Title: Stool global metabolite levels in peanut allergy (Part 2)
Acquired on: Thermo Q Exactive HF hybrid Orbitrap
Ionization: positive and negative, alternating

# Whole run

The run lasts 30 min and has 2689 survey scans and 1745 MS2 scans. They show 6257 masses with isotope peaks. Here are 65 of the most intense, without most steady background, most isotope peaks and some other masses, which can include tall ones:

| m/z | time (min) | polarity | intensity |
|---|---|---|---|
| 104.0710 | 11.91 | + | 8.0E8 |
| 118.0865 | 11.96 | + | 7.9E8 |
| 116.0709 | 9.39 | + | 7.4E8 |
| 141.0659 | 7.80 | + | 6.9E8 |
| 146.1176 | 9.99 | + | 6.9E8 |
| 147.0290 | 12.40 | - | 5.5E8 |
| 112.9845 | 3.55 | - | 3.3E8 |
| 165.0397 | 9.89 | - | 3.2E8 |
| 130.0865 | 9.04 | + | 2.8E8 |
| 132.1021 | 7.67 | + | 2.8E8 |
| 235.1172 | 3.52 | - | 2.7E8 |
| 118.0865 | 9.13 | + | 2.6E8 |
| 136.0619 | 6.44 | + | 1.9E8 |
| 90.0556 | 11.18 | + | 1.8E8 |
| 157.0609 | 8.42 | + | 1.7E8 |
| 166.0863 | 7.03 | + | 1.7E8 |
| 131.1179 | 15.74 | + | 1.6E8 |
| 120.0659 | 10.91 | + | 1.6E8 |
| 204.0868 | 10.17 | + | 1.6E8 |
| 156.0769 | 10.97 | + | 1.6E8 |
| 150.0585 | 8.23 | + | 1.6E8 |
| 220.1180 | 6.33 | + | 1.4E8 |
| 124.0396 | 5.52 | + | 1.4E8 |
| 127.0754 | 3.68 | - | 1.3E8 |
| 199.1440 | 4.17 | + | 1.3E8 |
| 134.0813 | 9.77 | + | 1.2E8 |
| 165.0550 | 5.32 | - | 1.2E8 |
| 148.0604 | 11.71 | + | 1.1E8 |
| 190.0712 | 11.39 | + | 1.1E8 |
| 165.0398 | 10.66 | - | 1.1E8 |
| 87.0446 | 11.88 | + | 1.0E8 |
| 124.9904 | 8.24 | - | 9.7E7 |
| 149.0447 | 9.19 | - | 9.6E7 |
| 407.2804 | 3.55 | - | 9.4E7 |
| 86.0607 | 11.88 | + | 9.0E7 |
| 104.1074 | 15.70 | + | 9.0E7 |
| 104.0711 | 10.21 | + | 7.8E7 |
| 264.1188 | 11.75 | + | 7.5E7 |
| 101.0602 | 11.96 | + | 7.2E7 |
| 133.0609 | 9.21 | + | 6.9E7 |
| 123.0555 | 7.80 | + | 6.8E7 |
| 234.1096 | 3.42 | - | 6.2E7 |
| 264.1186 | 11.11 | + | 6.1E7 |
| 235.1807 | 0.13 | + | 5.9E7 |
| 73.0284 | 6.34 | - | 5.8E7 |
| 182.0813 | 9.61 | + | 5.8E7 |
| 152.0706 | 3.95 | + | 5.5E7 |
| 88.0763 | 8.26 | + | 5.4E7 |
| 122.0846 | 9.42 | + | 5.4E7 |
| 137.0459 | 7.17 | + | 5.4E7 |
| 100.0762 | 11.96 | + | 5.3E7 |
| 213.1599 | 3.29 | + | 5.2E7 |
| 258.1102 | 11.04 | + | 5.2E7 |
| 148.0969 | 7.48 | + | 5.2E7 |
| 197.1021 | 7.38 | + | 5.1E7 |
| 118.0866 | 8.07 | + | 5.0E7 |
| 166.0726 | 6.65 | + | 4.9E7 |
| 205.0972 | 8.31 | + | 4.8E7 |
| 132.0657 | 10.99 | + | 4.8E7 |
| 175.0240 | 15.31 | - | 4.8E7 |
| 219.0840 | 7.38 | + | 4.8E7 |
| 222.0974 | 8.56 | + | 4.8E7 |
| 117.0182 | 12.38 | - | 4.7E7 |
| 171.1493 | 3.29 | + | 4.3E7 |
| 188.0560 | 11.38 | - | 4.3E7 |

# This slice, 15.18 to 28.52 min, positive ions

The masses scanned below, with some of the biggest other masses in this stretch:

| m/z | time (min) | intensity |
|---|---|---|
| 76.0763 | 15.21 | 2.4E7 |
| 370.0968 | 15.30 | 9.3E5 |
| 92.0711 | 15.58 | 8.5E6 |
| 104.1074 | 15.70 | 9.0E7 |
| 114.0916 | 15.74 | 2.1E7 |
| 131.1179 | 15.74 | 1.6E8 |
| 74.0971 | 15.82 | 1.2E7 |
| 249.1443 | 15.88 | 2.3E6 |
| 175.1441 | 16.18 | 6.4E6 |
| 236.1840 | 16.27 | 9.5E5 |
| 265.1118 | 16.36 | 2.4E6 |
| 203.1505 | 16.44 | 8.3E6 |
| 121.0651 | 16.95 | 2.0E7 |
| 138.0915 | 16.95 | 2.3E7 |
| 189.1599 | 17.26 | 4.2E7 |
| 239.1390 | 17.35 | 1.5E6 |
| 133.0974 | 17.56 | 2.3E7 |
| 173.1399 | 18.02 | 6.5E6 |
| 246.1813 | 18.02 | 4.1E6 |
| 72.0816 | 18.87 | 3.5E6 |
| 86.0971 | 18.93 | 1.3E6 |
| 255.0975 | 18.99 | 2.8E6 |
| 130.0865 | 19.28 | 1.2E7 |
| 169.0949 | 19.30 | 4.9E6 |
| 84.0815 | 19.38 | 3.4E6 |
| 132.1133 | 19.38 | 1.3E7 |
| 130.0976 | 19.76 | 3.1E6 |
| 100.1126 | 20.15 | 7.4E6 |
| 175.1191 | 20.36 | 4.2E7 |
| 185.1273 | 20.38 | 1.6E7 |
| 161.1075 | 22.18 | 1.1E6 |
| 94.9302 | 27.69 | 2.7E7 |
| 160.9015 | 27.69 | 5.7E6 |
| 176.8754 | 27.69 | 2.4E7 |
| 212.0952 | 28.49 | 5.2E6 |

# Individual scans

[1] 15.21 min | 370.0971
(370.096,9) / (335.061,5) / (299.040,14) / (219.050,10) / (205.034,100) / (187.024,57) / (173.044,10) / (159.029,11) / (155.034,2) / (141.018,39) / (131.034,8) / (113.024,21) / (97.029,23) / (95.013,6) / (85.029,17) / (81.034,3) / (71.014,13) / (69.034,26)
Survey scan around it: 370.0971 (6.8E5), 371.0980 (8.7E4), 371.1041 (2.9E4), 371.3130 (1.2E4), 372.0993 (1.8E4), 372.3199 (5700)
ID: C12H20NO12+; most likely C12H16O12 as [M+NH4]+. No structure assigned.
Peak assignments: 370.096 C12H20NO12+ precursor | 335.061 C12H15O11+ loss of H2O + NH3 | 299.040 C12H11O9+ | 219.050 C8H11O7+ | 205.034 C7H9O7+ | 187.024 C7H7O6+ | 173.044 C7H9O5+ | 159.029 C6H7O5+ | 141.018 C6H5O4+ | 131.034 C5H7O4+ | 113.024 C5H5O3+ | 97.029 C5H5O2+ | 95.013 C5H3O2+ | 85.029 C4H5O2+ | 71.014 C3H3O2+ | 69.034 C4H5O+

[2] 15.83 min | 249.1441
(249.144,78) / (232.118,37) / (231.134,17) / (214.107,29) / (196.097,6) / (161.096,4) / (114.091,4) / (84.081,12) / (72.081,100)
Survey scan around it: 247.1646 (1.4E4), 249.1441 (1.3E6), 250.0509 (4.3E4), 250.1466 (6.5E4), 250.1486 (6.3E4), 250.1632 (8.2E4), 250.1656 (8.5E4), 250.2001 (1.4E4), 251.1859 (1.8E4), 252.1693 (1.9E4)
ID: Ion formula probably C10H21N2O5+.
Peak assignments: 249.144 C10H21N2O5+ precursor | 232.118 C10H18NO5+ loss of NH3 | 231.134 C10H19N2O4+ loss of H2O | 214.107 C10H16NO4+ loss of H2O + NH3 | 196.097 C10H14NO3+ loss of 2 H2O + NH3 | 84.081 C5H10N+ | 72.081 C4H10N+

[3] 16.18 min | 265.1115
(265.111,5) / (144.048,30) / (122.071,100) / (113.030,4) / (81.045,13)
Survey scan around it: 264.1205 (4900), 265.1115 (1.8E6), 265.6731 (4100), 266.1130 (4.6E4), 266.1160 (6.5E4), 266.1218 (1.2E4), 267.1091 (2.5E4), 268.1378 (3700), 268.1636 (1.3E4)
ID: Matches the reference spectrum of Thiamine. Formula C12H17N4OS, ion [M]+, structure Cc1ncc(C[n+]2csc(CCO)c2C)c(=N)[nH]1. (Organoheterocyclic compounds > Diazines).
Peak assignments: 265.111 C12H17N4OS+ precursor | 144.048 C6H10NOS+ | 122.071 C6H8N3+ (*Cc1cnc(C)[nH]c1=N) | 81.045 C4H5N2+

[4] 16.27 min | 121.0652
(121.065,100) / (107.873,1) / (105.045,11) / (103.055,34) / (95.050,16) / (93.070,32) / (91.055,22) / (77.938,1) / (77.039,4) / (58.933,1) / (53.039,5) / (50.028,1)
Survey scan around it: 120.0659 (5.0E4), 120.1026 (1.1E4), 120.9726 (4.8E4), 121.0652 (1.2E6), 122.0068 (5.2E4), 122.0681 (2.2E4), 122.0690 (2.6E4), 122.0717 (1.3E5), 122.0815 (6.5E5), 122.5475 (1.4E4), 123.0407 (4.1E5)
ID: Ion formula C8H9O+; adduct and structure open.
Peak assignments: 121.065 C8H9O+ precursor | 103.055 C8H7+ loss of H2O | 95.050 C6H7O+ loss of C2H2 | 93.070 C7H9+ loss of CO | 91.055 C7H7+ loss of CH2O | 77.039 C6H5+ loss of C2H4O | 53.039 C4H5+ loss of C4H4O

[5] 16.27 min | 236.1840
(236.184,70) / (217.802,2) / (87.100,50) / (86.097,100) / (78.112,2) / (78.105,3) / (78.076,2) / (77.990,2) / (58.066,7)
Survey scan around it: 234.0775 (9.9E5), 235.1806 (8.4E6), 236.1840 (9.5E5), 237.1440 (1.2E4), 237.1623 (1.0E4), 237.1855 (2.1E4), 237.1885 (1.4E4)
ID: C14H23N2O+; most likely C14H22N2O as [M+H]+. No structure assigned. The selected precursor is its M+1 isotope peak.

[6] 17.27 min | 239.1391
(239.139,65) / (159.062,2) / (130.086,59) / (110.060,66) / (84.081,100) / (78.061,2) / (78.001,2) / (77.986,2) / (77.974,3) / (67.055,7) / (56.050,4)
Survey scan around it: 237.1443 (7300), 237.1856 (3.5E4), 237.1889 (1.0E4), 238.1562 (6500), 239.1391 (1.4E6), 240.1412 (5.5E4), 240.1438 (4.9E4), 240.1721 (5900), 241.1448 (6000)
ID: C12H19N2O3+; most likely C12H18N2O3 as [M+H]+. No structure assigned.
Possible structures for C12H18N2O3 [M+H]+ (probability): 2-amino-6-(2-methyl-4-oxopyridin-1-yl)hexanoic acid, Cc1cc(=O)ccn1CCCCC(N)C(=O)O, p=0.08 | NC(CCCCNc1ccc(O)cc1)C(=O)O (in silico), p=0.03 | something else, p=0.89
Peak assignments: 239.139 C12H19N2O3+ precursor | 130.086 C6H12NO2+ | 110.060 C6H8NO+ | 84.081 C5H10N+ | 67.055 C5H7+

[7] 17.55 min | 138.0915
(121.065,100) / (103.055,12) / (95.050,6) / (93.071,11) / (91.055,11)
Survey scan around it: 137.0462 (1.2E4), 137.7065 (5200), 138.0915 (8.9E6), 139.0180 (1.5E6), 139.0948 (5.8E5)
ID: Ion formula C8H12NO+; adduct and structure open. Likely class: Benzene and substituted derivatives.
Peak assignments: 121.065 C8H9O+ loss of NH3 | 103.055 C8H7+ loss of H2O + NH3 | 95.050 C6H7O+ loss of C2H5N | 93.071 C7H9+ loss of CH3NO | 91.055 C7H7+ loss of CH5NO

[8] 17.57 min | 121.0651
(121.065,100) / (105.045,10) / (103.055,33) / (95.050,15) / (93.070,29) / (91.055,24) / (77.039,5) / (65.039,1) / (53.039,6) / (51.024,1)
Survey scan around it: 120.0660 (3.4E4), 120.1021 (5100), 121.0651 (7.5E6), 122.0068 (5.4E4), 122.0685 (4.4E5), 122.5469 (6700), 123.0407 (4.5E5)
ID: Appears at about the same time as scan 7, which has this ion among its fragments, so it may be a piece formed before the scan. Going by this scan only: Ion formula C8H9O+; adduct and structure open.
Peak assignments: 121.065 C8H9O+ precursor | 103.055 C8H7+ loss of H2O | 95.050 C6H7O+ loss of C2H2 | 93.070 C7H9+ loss of CO | 91.055 C7H7+ loss of CH2O | 77.039 C6H5+ loss of C2H4O | 53.039 C4H5+ loss of C4H4O

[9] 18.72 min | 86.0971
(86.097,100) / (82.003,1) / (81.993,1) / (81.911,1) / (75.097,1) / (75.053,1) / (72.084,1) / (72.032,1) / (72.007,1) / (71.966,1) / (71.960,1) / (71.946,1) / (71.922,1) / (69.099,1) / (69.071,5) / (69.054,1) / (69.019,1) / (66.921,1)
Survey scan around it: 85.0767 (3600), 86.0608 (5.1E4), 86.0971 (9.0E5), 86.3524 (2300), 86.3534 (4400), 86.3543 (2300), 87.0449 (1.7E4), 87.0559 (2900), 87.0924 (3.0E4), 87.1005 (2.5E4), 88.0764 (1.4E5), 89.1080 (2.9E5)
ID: Mass differences fit NH3 to 69.071.

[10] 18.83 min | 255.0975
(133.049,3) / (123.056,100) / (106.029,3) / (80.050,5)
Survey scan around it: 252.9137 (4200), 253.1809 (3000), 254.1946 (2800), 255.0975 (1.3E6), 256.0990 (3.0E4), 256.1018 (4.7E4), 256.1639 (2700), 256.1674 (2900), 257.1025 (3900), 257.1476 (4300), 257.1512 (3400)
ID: Best structure, with high confidence: Nicotinamide riboside, NC(=O)c1ccc[n+](C2OC(CO)C(O)C2O)c1 (C11H15N2O5, [M]+). Likely class: Organooxygen compounds.
Possible structures for C11H15N2O5 [M]+ (probability): Nicotinamide riboside, NC(=O)c1ccc[n+](C2OC(CO)C(O)C2O)c1, p=0.93 | something else, p=0.07
Peak assignments: 123.056 C6H7N2O+ | 80.050 C5H6N+

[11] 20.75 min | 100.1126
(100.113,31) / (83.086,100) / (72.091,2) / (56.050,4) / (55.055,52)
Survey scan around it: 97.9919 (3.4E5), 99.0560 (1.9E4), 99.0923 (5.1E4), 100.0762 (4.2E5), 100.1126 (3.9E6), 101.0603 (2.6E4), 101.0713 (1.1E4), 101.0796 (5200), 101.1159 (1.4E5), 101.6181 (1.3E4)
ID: Ion formula C6H14N+; adduct and structure open. Likely class: Organonitrogen compounds.
Peak assignments: 100.113 C6H14N+ precursor | 83.086 C6H11+ loss of NH3 | 56.050 C3H6N+ loss of C3H8 | 55.055 C4H7+ loss of C2H7N

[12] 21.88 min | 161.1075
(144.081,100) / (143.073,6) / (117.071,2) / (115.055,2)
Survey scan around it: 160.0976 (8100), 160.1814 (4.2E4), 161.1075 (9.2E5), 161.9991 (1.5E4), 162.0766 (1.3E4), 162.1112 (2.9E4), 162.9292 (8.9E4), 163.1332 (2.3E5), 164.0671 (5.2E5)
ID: C10H13N2+; most likely C10H12N2 as [M+H]+. No structure assigned. Likely class: Indoles and derivatives.
Possible structures for C10H12N2 [M+H]+ (probability): Tryptamine, NCCc1c[nH]c2ccccc12, p=0.20 | something else, p=0.80
Peak assignments: 144.081 C10H10N+ loss of NH3

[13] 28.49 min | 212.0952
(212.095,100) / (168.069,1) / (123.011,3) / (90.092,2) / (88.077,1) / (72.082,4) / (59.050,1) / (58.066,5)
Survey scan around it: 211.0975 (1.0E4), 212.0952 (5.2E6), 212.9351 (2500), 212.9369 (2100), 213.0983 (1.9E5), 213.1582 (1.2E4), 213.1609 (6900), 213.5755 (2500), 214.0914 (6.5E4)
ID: Ion formula C7H18NO4S+; adduct and structure open. Likely class: Organic sulfonic acids and derivatives.
Peak assignments: 212.095 C7H18NO4S+ precursor | 168.069 C5H14NO3S+ loss of C2H4O | 123.011 C3H7O3S+ loss of C4H11NO | 90.092 C4H12NO+ | 88.077 C4H10NO+ | 72.082 C4H10N+ | 59.050 C3H7O+ | 58.066 C3H8N+

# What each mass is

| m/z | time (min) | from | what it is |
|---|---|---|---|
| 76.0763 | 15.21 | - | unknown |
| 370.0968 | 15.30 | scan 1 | probably C12H16O12 [M+NH4]+ |
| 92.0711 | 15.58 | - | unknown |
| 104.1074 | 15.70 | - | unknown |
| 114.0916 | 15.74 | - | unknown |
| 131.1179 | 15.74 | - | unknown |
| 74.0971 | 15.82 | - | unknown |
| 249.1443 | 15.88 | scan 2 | tentatively C10H21N2O5+ |
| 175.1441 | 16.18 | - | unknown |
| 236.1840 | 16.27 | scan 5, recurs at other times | perhaps an isotope peak of C14H23N2O+ (perhaps background, or a peak's tail) |
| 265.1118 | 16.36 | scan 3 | putatively Thiamine, C12H17N4OS [M]+ |
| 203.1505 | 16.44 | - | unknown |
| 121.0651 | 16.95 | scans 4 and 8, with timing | C8H9O+, probably an in-source fragment of the molecule that gives 138.0915 (C8H12NO+) |
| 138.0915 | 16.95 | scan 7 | C8H12NO+ |
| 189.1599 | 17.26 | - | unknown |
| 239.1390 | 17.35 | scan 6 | probably C12H18N2O3 [M+H]+ |
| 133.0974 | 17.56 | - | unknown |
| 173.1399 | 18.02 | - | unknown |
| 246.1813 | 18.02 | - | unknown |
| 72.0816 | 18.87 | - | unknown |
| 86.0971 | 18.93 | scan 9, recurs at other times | unknown (perhaps background, or a peak's tail) |
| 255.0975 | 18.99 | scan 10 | Nicotinamide riboside, C11H15N2O5 [M]+ |
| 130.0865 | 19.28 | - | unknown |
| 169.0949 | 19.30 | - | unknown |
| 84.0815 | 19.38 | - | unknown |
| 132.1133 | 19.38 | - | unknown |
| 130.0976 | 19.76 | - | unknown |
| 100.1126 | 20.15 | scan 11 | C6H14N+ |
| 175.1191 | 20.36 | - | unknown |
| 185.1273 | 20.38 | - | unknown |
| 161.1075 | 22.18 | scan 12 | probably C10H12N2 [M+H]+ |
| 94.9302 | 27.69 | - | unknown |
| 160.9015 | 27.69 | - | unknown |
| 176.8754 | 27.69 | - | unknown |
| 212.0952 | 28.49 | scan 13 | C7H18NO4S+ |